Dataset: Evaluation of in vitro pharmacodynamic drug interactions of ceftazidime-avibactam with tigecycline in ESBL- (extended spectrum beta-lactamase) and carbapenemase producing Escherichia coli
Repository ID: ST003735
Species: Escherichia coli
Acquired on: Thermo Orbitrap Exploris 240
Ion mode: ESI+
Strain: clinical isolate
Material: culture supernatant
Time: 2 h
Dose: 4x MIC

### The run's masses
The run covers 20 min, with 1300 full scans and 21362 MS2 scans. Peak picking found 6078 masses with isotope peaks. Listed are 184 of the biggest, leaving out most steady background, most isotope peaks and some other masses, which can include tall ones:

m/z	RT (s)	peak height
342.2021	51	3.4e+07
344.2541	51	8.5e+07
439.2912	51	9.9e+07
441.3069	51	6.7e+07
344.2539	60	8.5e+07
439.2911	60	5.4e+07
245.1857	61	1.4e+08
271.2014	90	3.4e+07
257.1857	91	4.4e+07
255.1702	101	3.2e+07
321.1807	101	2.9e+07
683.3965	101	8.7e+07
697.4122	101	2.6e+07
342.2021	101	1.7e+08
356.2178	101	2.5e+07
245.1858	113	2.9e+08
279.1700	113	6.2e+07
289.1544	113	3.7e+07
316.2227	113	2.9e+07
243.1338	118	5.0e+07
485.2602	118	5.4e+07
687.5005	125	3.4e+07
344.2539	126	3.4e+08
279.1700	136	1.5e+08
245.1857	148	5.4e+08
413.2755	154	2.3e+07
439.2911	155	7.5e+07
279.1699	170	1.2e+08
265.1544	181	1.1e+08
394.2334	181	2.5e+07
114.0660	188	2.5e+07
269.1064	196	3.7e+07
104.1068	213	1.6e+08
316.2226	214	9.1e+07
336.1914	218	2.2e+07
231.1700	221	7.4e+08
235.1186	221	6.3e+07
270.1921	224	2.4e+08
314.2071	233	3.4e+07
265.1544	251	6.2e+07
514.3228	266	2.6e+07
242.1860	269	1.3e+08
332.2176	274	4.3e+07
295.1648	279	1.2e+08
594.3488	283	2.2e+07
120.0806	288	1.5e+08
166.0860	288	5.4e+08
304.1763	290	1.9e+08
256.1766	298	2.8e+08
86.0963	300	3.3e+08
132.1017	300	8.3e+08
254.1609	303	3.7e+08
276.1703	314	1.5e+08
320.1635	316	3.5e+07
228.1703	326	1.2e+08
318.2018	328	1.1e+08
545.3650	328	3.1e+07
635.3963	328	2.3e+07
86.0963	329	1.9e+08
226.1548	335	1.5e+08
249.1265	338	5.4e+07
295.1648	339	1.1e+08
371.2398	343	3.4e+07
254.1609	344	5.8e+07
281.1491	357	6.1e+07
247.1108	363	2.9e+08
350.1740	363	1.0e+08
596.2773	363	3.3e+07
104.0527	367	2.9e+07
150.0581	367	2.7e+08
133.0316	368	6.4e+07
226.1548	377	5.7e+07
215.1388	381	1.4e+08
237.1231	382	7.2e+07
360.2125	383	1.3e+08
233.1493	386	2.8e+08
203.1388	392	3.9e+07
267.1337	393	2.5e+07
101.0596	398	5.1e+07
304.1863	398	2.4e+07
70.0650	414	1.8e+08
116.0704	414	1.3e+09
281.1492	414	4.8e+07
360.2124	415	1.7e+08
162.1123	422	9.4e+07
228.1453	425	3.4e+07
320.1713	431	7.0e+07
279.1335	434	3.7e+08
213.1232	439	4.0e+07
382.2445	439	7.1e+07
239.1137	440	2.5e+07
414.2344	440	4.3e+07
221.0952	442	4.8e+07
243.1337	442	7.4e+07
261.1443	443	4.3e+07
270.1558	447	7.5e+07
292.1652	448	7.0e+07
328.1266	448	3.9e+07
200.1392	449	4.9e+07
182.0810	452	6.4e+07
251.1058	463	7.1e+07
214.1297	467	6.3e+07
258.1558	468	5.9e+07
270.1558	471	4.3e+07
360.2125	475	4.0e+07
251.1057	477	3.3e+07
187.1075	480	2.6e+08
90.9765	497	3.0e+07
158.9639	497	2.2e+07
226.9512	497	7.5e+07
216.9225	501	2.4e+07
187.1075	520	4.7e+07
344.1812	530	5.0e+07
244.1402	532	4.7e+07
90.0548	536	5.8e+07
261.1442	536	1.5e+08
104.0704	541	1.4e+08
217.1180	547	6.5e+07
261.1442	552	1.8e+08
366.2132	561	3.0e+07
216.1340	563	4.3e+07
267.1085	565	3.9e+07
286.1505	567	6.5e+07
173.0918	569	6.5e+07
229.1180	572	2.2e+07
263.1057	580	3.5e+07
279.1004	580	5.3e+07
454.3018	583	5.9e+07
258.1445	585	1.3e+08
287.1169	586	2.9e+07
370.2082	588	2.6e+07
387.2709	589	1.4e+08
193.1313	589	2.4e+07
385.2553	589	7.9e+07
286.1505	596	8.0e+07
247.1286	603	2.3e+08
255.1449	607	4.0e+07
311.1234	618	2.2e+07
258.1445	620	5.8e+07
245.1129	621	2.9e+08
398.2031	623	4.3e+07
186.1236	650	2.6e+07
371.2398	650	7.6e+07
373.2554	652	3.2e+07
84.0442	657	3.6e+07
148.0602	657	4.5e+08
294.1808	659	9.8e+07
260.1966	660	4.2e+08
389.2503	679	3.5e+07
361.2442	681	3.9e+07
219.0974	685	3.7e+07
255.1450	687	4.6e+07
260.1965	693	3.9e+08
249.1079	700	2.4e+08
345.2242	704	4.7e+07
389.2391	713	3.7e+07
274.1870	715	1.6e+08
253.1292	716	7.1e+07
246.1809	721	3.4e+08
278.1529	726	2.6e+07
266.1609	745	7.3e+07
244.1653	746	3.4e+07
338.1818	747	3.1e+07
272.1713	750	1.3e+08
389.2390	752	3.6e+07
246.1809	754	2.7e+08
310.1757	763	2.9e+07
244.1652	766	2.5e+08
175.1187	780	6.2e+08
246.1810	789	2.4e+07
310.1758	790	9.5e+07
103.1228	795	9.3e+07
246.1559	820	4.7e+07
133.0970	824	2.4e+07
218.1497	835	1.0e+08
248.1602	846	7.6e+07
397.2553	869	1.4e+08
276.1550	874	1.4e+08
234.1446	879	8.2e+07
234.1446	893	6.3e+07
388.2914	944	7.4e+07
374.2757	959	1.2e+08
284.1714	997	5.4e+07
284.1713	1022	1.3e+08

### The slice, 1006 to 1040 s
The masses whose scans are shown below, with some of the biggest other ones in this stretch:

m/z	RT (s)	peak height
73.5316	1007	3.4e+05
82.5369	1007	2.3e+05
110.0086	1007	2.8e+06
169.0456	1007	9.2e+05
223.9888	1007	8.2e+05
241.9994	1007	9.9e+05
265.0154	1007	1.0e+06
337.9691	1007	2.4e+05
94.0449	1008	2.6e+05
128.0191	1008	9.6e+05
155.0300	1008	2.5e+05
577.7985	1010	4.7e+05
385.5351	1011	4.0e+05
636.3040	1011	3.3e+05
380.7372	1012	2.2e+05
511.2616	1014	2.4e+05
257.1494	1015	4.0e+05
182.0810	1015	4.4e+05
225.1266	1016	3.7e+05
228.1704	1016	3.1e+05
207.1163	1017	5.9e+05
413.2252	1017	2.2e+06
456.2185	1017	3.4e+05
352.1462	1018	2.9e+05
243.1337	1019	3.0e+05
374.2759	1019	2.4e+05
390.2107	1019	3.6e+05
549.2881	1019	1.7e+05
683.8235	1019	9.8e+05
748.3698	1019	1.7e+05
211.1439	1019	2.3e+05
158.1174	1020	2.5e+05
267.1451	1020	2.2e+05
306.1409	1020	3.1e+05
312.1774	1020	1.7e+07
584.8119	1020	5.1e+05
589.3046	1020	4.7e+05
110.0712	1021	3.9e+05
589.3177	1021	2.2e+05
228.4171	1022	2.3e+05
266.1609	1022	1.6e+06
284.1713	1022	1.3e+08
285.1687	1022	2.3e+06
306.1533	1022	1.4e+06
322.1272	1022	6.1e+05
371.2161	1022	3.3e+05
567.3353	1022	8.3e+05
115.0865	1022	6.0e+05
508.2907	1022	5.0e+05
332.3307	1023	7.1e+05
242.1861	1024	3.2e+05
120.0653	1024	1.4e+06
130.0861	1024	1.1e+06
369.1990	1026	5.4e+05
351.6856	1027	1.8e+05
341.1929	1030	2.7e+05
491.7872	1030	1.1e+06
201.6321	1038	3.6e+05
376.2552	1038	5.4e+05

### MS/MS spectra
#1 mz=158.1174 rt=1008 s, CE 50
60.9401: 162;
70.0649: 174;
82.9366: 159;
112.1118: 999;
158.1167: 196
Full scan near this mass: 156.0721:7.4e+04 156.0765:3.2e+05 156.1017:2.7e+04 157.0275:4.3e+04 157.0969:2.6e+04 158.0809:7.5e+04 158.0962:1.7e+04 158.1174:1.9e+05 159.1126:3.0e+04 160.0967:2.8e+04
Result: Likely formula C8H15NO2 ([M+H]+, ion C8H16NO2+). Confidence 0.81. Class: Carboxylic acids and derivatives.
Peaks:
- 158.1167 precursor
- 112.1118 C7H14N+ loss of CH2O2
- 70.0649 C4H8N+ loss of C4H8O2

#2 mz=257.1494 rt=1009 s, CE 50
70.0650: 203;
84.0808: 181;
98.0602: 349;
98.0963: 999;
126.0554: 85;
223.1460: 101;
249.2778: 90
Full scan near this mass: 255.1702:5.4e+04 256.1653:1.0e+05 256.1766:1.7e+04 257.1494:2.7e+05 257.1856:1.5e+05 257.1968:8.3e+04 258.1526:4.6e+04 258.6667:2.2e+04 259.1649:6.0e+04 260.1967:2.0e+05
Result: Likely formula C12H20N2O4 ([M+H]+, ion C12H21N2O4+). Confidence 0.75. Class: Carboxylic acids and derivatives.
Candidates for C12H20N2O4 [M+H]+, with the chance of each:
- CCC(C)C(NC(=O)CN1CCCC1=O)C(=O)O 0.10
- CC(C)CC(NC(=O)C1CCCN1C=O)C(=O)O (in silico) 0.06
- CCC(C)C(NC(=O)C1CCCN1C=O)C(=O)O (in silico) 0.05
- CC(C)CC(NC(=O)CN1CCCC1=O)C(=O)O 0.03
- none of these 0.76
Peaks:
- 126.0554 C6H8NO2+
- 98.0963 C6H12N+
- 98.0602 C5H8NO+
- 84.0808 C5H10N+
- 70.0650 C4H8N+

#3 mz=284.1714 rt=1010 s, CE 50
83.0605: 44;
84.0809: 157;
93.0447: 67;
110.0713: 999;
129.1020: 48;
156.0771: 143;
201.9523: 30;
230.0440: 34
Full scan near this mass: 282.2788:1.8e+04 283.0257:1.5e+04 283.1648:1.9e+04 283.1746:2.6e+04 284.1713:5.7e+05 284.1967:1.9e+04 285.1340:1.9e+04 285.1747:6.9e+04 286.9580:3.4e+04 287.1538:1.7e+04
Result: [M+H]+ of C12H21N5O3; a weak lead is Histidinyl-Lysine, NCCCCC(NC(=O)C(N)Cc1c[nH]cn1)C(=O)O or something close to it. Confidence 0.51. Class: Carboxylic acids and derivatives.
Candidates for C12H21N5O3 [M+H]+, with the chance of each:
- Histidinyl-Lysine, NCCCCC(NC(=O)C(N)Cc1c[nH]cn1)C(=O)O 0.33
- lysylhistidine, NCCCCC(N)C(=O)NC(Cc1cnc[nH]1)C(=O)O 0.14
- none of these 0.53
Peaks:
- 156.0771 C6H10N3O2+
- 129.1020 C6H13N2O+
- 110.0713 C5H8N3+
- 93.0447 C5H5N2+
- 84.0809 C5H10N+
- 83.0605 C4H7N2+

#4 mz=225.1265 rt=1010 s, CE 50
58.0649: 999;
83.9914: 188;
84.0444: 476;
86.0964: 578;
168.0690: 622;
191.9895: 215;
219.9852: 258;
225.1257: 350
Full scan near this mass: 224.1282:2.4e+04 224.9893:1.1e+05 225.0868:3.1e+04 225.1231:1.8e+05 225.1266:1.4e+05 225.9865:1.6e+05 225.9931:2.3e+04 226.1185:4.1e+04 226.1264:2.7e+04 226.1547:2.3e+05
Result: Composition C8H21N2O3S+; not identified further. A better scan would help confirm this. Confidence 0.98. The spectrum may be mixed.
Peaks:
- 225.1257 precursor
- 168.0690 C5H14NO3S+ loss of C3H7N
- 86.0964 C5H12N+
- 84.0444 C4H6NO+
- 58.0649 C3H8N+

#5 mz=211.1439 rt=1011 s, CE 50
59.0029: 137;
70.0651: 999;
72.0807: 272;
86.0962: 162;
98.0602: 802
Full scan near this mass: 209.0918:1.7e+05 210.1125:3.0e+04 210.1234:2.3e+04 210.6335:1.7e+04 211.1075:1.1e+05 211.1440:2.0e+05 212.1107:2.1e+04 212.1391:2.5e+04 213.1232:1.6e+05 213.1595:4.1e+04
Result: Likely formula C11H18N2O2 ([M+H]+, ion C11H19N2O2+). Confidence 0.84. Class: Carboxylic acids and derivatives.
Candidates for C11H18N2O2 [M+H]+, with the chance of each:
- Cyclo(proline-leucine), CC(C)CC1NC(=O)C2CCCN2C1=O 0.11
- none of these 0.89
Peaks:
- 98.0602 C5H8NO+
- 86.0962 C5H12N+
- 72.0807 C4H10N+
- 70.0651 C4H8N+

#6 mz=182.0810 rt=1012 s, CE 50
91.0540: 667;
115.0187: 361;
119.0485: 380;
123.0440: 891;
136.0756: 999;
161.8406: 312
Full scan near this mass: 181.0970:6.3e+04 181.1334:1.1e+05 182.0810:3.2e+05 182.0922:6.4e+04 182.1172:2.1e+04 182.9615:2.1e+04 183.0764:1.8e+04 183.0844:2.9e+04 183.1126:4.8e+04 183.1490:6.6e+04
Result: [M+H]+ of C9H11NO3, probably Tyrosine, NC(Cc1ccc(O)cc1)C(=O)O. Confidence 0.89. Class: Carboxylic acids and derivatives.
Candidates for C9H11NO3 [M+H]+, with the chance of each:
- Tyrosine, NC(Cc1ccc(O)cc1)C(=O)O 0.89
- none of these 0.11
Peaks:
- 136.0756 C8H10NO+ tyrosine immonium
- 123.0440 C7H7O2+ loss of C2H5NO
- 119.0485 C8H7O+ loss of CH5NO2
- 91.0540 C7H7+ benzyl/tropylium

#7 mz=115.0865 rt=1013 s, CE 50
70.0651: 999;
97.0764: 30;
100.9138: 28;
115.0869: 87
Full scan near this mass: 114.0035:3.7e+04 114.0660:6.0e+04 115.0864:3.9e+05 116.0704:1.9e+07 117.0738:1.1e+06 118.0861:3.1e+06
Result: Composition C5H11N2O+; not identified further. Confidence 1.00. Class: Carboxylic acids and derivatives.
Peaks:
- 115.0869 precursor
- 70.0651 C4H8N+ loss of CH3NO

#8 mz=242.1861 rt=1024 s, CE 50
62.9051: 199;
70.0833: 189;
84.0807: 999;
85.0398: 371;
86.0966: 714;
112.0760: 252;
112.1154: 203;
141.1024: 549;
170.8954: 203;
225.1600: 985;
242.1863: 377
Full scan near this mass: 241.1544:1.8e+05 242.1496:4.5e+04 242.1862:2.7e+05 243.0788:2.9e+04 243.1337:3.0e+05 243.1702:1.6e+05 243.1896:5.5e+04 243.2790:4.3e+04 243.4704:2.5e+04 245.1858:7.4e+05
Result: Likely formula C12H23N3O2 ([M+H]+, ion C12H24N3O2+). Confidence 0.71.
Candidates for C12H23N3O2 [M+H]+, with the chance of each:
- 3-(4-aminobutyl)-6-(2-methylpropyl)piperazine-2,5-dione, CC(C)CC1NC(=O)C(CCCCN)NC1=O 0.34
- 3-(4-aminobutyl)-6-[(2S)-butan-2-yl]piperazine-2,5-dione, CCC(C)C1NC(=O)C(CCCCN)NC1=O (in silico) 0.12
- none of these 0.54
Peaks:
- 242.1863 precursor
- 225.1600 C12H21N2O2+ loss of NH3
- 141.1024 C7H13N2O+
- 112.0760 C6H10NO+
- 86.0966 C5H12N+
- 85.0398 C3H5N2O+
- 84.0807 C5H10N+

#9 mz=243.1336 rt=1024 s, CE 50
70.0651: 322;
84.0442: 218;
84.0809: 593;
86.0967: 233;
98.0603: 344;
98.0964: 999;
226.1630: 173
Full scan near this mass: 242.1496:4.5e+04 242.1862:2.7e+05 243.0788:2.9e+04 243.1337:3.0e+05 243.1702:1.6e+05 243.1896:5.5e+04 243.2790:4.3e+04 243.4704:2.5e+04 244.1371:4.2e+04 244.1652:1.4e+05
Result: Composition C11H19N2O4+; not identified further. Confidence 0.99.
Peaks:
- 98.0964 C6H12N+
- 98.0603 C5H8NO+
- 86.0967 C5H12N+
- 84.0809 C5H10N+
- 84.0442 C4H6NO+
- 70.0651 C4H8N+

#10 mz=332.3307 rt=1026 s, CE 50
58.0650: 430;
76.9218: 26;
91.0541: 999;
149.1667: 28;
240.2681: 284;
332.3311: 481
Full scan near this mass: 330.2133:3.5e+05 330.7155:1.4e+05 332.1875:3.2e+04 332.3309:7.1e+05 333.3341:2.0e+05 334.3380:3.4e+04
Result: [M]+ of C23H42N: Benzyl-dimethyl-tetradecylammonium, CCCCCCCCCCCCCC[N+](C)(C)Cc1ccccc1, or an isomer much like it. Confidence 0.96. Class: Benzene and substituted derivatives.
Peaks:
- 332.3311 precursor
- 240.2681 C16H34N+ loss of C7H8
- 91.0541 C7H7+
- 58.0650 C3H8N+

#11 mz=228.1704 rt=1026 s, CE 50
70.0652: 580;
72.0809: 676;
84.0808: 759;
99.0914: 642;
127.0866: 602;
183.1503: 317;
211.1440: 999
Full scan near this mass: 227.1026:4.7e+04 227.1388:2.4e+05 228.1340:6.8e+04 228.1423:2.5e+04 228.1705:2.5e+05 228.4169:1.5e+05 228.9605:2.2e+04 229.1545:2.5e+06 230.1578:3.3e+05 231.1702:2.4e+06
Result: Composition C11H22N3O2+; not identified further. Confidence 0.97.
Peaks:
- 211.1440 C11H19N2O2+ loss of NH3
- 127.0866 C6H11N2O+
- 99.0914 C5H11N2+
- 84.0808 C5H10N+
- 72.0809 C4H10N+
- 70.0652 C4H8N+

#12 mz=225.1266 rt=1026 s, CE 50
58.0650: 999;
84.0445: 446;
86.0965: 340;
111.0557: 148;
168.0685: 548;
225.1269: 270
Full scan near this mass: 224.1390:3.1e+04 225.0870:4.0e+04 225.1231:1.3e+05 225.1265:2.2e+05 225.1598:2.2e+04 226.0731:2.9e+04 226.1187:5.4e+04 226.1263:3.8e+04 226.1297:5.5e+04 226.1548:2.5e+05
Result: By mass alone: 86.0965 C5H12N+, 58.0650 C3H8N+. No confident formula. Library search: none.

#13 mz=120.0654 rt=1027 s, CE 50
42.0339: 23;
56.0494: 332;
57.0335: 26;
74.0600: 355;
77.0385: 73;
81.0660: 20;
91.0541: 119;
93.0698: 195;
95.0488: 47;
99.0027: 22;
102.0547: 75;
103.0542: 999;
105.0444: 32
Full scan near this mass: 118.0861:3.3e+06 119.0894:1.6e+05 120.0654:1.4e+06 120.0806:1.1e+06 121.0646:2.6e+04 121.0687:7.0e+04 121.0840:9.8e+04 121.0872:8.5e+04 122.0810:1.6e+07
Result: Composition C4H10NO3+; not identified further.

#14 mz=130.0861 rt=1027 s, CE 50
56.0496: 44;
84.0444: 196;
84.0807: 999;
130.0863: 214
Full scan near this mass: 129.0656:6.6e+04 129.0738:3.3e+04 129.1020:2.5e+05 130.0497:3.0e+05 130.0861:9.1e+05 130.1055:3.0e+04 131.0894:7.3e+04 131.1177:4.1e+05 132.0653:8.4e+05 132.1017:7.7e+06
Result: Tentatively Pipecolic acid, O=C(O)C1CCCCN1 (C6H11NO2, [M+H]+). Confidence 0.70. Class: Carboxylic acids and derivatives.
Candidates for C6H11NO2 [M+H]+, with the chance of each:
- Pipecolic acid, O=C(O)C1CCCCN1 0.70
- none of these 0.30
Peaks:
- 130.0863 precursor
- 84.0807 C5H10N+ loss of CH2O2
- 84.0444 C4H6NO+ loss of C2H6O
- 56.0496 C3H6N+ loss of C3H6O2

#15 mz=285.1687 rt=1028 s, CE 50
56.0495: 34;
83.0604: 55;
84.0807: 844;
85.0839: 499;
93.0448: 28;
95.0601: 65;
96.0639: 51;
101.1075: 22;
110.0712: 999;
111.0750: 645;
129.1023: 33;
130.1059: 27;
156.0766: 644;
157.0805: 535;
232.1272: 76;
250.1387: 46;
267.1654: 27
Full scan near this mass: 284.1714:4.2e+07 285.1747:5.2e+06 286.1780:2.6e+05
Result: By mass alone: 156.0766 C6H10N3O2+, 110.0712 C5H8N3+, 95.0601 C5H7N2+, 84.0807 C5H10N+, 83.0604 C4H7N2+. No confident formula. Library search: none. The spectrum may be mixed.

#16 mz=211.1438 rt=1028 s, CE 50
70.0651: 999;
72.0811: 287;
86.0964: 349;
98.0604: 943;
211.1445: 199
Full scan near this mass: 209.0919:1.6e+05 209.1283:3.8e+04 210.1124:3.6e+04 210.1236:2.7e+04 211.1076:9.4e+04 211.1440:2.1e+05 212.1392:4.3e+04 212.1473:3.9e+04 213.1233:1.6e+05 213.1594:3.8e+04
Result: Likely formula C11H18N2O2 ([M+H]+, ion C11H19N2O2+). Confidence 0.86. Class: Carboxylic acids and derivatives.
Peaks:
- 211.1445 precursor
- 98.0604 C5H8NO+
- 86.0964 C5H12N+
- 72.0811 C4H10N+
- 70.0651 C4H8N+

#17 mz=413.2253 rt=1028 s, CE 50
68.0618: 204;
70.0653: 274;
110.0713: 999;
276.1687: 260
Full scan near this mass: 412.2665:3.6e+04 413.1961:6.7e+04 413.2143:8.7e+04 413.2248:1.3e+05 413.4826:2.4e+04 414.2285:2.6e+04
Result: [M+H]+ of C16H28N8O5; a weak lead is CC(O)C(NC(=O)C(N)CCCN=C(N)N)C(=O)NC(Cc1cnc[nH]1)C(=O)O or something close to it. Confidence 0.50. Class: Polypeptides. The spectrum may be mixed.
Peaks:
- 110.0713 C5H8N3+
- 70.0653 C4H8N+

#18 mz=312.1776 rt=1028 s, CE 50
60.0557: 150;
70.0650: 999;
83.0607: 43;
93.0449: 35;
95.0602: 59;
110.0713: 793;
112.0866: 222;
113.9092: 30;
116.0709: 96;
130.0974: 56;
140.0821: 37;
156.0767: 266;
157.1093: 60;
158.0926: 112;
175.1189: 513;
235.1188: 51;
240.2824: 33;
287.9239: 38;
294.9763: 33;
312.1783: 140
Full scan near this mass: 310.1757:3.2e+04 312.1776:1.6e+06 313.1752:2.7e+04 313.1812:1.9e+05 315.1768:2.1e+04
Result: [M+H]+ of C12H21N7O3; a weak lead is arginylhistidine, N=C(N)NCCCC(N)C(=O)NC(Cc1cnc[nH]1)C(=O)O or something close to it. Confidence 0.51. Class: Carboxylic acids and derivatives.
Candidates for C12H21N7O3 [M+H]+, with the chance of each:
- arginylhistidine, N=C(N)NCCCC(N)C(=O)NC(Cc1cnc[nH]1)C(=O)O 0.32
- histidylarginine, NC(N)=NCCCC(NC(=O)C(N)Cc1cnc[nH]1)C(=O)O 0.05
- none of these 0.63
Peaks:
- 312.1783 precursor
- 235.1188 C11H15N4O2+ loss of CH7N3O
- 175.1189 C6H15N4O2+
- 158.0926 C6H12N3O2+
- 156.0767 C6H10N3O2+
- 130.0974 C5H12N3O+
- 116.0709 C5H10NO2+
- 112.0866 C5H10N3+
- 110.0713 C5H8N3+
- 95.0602 C5H7N2+
- 83.0607 C4H7N2+
- 70.0650 C4H8N+

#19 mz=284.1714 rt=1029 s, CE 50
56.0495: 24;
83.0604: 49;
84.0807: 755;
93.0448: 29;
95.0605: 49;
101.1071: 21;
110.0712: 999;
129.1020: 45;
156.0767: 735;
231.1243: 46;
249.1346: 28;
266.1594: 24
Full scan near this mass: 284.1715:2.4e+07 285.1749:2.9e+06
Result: Likely lysylhistidine, NCCCCC(N)C(=O)NC(Cc1cnc[nH]1)C(=O)O or a close isomer (C12H21N5O3, [M+H]+). Confidence 0.72. Class: Carboxylic acids and derivatives.
Peaks:
- 231.1243 C12H15N4O+ loss of 2 H2O + NH3
- 156.0767 C6H10N3O2+
- 129.1020 C6H13N2O+
- 110.0712 C5H8N3+
- 95.0605 C5H7N2+
- 84.0807 C5H10N+
- 83.0604 C4H7N2+

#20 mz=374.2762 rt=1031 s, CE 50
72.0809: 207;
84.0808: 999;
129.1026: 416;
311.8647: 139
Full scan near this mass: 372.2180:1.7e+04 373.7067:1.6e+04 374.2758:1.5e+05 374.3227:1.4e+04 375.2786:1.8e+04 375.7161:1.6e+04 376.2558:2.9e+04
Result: [M+H]+ of C17H35N5O4; a weak lead is lysylvalyllysine, CC(C)C(NC(=O)C(N)CCCCN)C(=O)NC(CCCCN)C(=O)O or something close to it. Confidence 0.50. Class: Polypeptides.
Peaks:
- 129.1026 C6H13N2O+
- 84.0808 C5H10N+
- 72.0809 C4H10N+

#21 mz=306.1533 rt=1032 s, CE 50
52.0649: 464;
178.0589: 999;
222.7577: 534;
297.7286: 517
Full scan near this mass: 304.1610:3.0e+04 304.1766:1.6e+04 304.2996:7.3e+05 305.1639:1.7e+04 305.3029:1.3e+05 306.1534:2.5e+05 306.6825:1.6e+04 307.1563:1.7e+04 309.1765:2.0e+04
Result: Appears at about the same time as scan 19, and together they fit one molecule, C12H21N5O3, as [M+H]+ there and [M+Na]+ here. So this ion is probably C12H21N5NaO3+.

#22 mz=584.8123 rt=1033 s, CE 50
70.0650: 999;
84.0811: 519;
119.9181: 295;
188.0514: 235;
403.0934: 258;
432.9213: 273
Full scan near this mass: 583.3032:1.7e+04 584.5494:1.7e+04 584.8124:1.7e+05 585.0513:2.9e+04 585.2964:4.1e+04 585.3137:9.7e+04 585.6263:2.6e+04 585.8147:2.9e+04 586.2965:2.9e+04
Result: By mass alone: 84.0811 C5H10N+, 70.0650 C4H8N+. No confident formula. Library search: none.

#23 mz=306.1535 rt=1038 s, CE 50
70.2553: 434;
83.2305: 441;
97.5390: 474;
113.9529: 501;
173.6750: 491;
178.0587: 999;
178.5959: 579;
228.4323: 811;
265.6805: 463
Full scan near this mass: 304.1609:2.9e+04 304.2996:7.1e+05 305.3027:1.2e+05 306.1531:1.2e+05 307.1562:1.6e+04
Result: Elutes with scan 19, and the two masses fit one molecule, C12H21N5O3, as [M+H]+ there and [M+Na]+ here. The ion is then C12H21N5NaO3+.

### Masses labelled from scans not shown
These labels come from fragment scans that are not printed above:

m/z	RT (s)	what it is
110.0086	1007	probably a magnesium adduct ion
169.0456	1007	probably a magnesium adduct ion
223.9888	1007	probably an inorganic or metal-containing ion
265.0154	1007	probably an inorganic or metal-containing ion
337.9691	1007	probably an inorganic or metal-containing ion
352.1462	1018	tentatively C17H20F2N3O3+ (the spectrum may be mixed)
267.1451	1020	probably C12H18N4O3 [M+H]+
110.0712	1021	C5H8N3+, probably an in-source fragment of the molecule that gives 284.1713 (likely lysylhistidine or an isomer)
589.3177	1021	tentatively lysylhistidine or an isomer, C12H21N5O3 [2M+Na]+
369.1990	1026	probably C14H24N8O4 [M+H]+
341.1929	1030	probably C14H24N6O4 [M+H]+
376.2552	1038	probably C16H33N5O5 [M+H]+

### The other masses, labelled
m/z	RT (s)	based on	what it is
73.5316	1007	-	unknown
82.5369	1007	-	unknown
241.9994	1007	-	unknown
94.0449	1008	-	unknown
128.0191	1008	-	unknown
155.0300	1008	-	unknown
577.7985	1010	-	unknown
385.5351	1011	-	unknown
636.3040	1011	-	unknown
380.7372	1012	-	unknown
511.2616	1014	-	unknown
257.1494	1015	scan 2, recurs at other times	probably C12H20N2O4 [M+H]+ (perhaps background, or a peak's tail)
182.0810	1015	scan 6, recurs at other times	likely Tyrosine, C9H11NO3 [M+H]+ (perhaps background, or a peak's tail)
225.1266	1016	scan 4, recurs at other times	probably C8H21N2O3S+ (the spectrum may be mixed) (perhaps background, or a peak's tail)
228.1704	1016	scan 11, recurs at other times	C11H22N3O2+ (perhaps background, or a peak's tail)
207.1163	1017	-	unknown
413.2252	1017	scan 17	tentatively CC(O)C(NC(=O)C(N)CCCN=C(N)N)C(=O)NC(Cc1cnc[nH]1)C(=O)O or an isomer, C16H28N8O5 [M+H]+ (the spectrum may be mixed)
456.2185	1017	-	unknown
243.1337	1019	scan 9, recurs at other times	C11H19N2O4+ (perhaps background, or a peak's tail)
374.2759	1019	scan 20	tentatively lysylvalyllysine or an isomer, C17H35N5O4 [M+H]+
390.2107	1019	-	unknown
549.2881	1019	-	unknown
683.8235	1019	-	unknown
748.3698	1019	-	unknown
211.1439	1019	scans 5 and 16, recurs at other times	probably C11H18N2O2 [M+H]+ (perhaps background, or a peak's tail)
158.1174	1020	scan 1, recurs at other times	probably C8H15NO2 [M+H]+ (perhaps background, or a peak's tail)
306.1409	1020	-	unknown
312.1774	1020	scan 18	tentatively arginylhistidine or an isomer, C12H21N7O3 [M+H]+
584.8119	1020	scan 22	unknown
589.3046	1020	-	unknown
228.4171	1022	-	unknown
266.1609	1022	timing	probably [M+H-H2O]+ of the molecule that gives 284.1713 (likely lysylhistidine or an isomer)
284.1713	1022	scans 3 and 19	likely lysylhistidine or an isomer, C12H21N5O3 [M+H]+
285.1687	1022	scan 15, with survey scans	probably an isotope peak of 284.1713
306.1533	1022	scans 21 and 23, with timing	probably [M+Na]+ of the molecule that gives 284.1713 (likely lysylhistidine or an isomer)
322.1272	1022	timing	probably [M+K]+ of the molecule that gives 284.1713 (likely lysylhistidine or an isomer)
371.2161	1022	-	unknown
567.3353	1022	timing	probably [2M+H]+ of the molecule that gives 284.1713 (likely lysylhistidine or an isomer)
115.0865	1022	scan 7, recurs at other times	C5H11N2O+ (perhaps background, or a peak's tail)
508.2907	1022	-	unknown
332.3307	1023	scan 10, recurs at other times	Benzyl-dimethyl-tetradecylammonium or an isomer, C23H42N [M]+, usually a lab contaminant (perhaps background, or a peak's tail)
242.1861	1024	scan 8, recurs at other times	probably C12H23N3O2 [M+H]+ (perhaps background, or a peak's tail)
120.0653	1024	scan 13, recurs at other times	probably C4H10NO3+ (perhaps background, or a peak's tail)
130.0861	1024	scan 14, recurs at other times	tentatively Pipecolic acid, C6H11NO2 [M+H]+ (perhaps background, or a peak's tail)
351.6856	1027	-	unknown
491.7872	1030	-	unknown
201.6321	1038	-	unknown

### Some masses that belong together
- At 1022 s, 6 masses probably come from one molecule, likely lysylhistidine or an isomer (C12H21N5O3): 284.1713 [M+H]+, 306.1533 [M+Na]+, 322.1272 [M+K]+, 266.1609 [M+H-H2O]+, 567.3353 [2M+H]+ and 110.0712 fragment.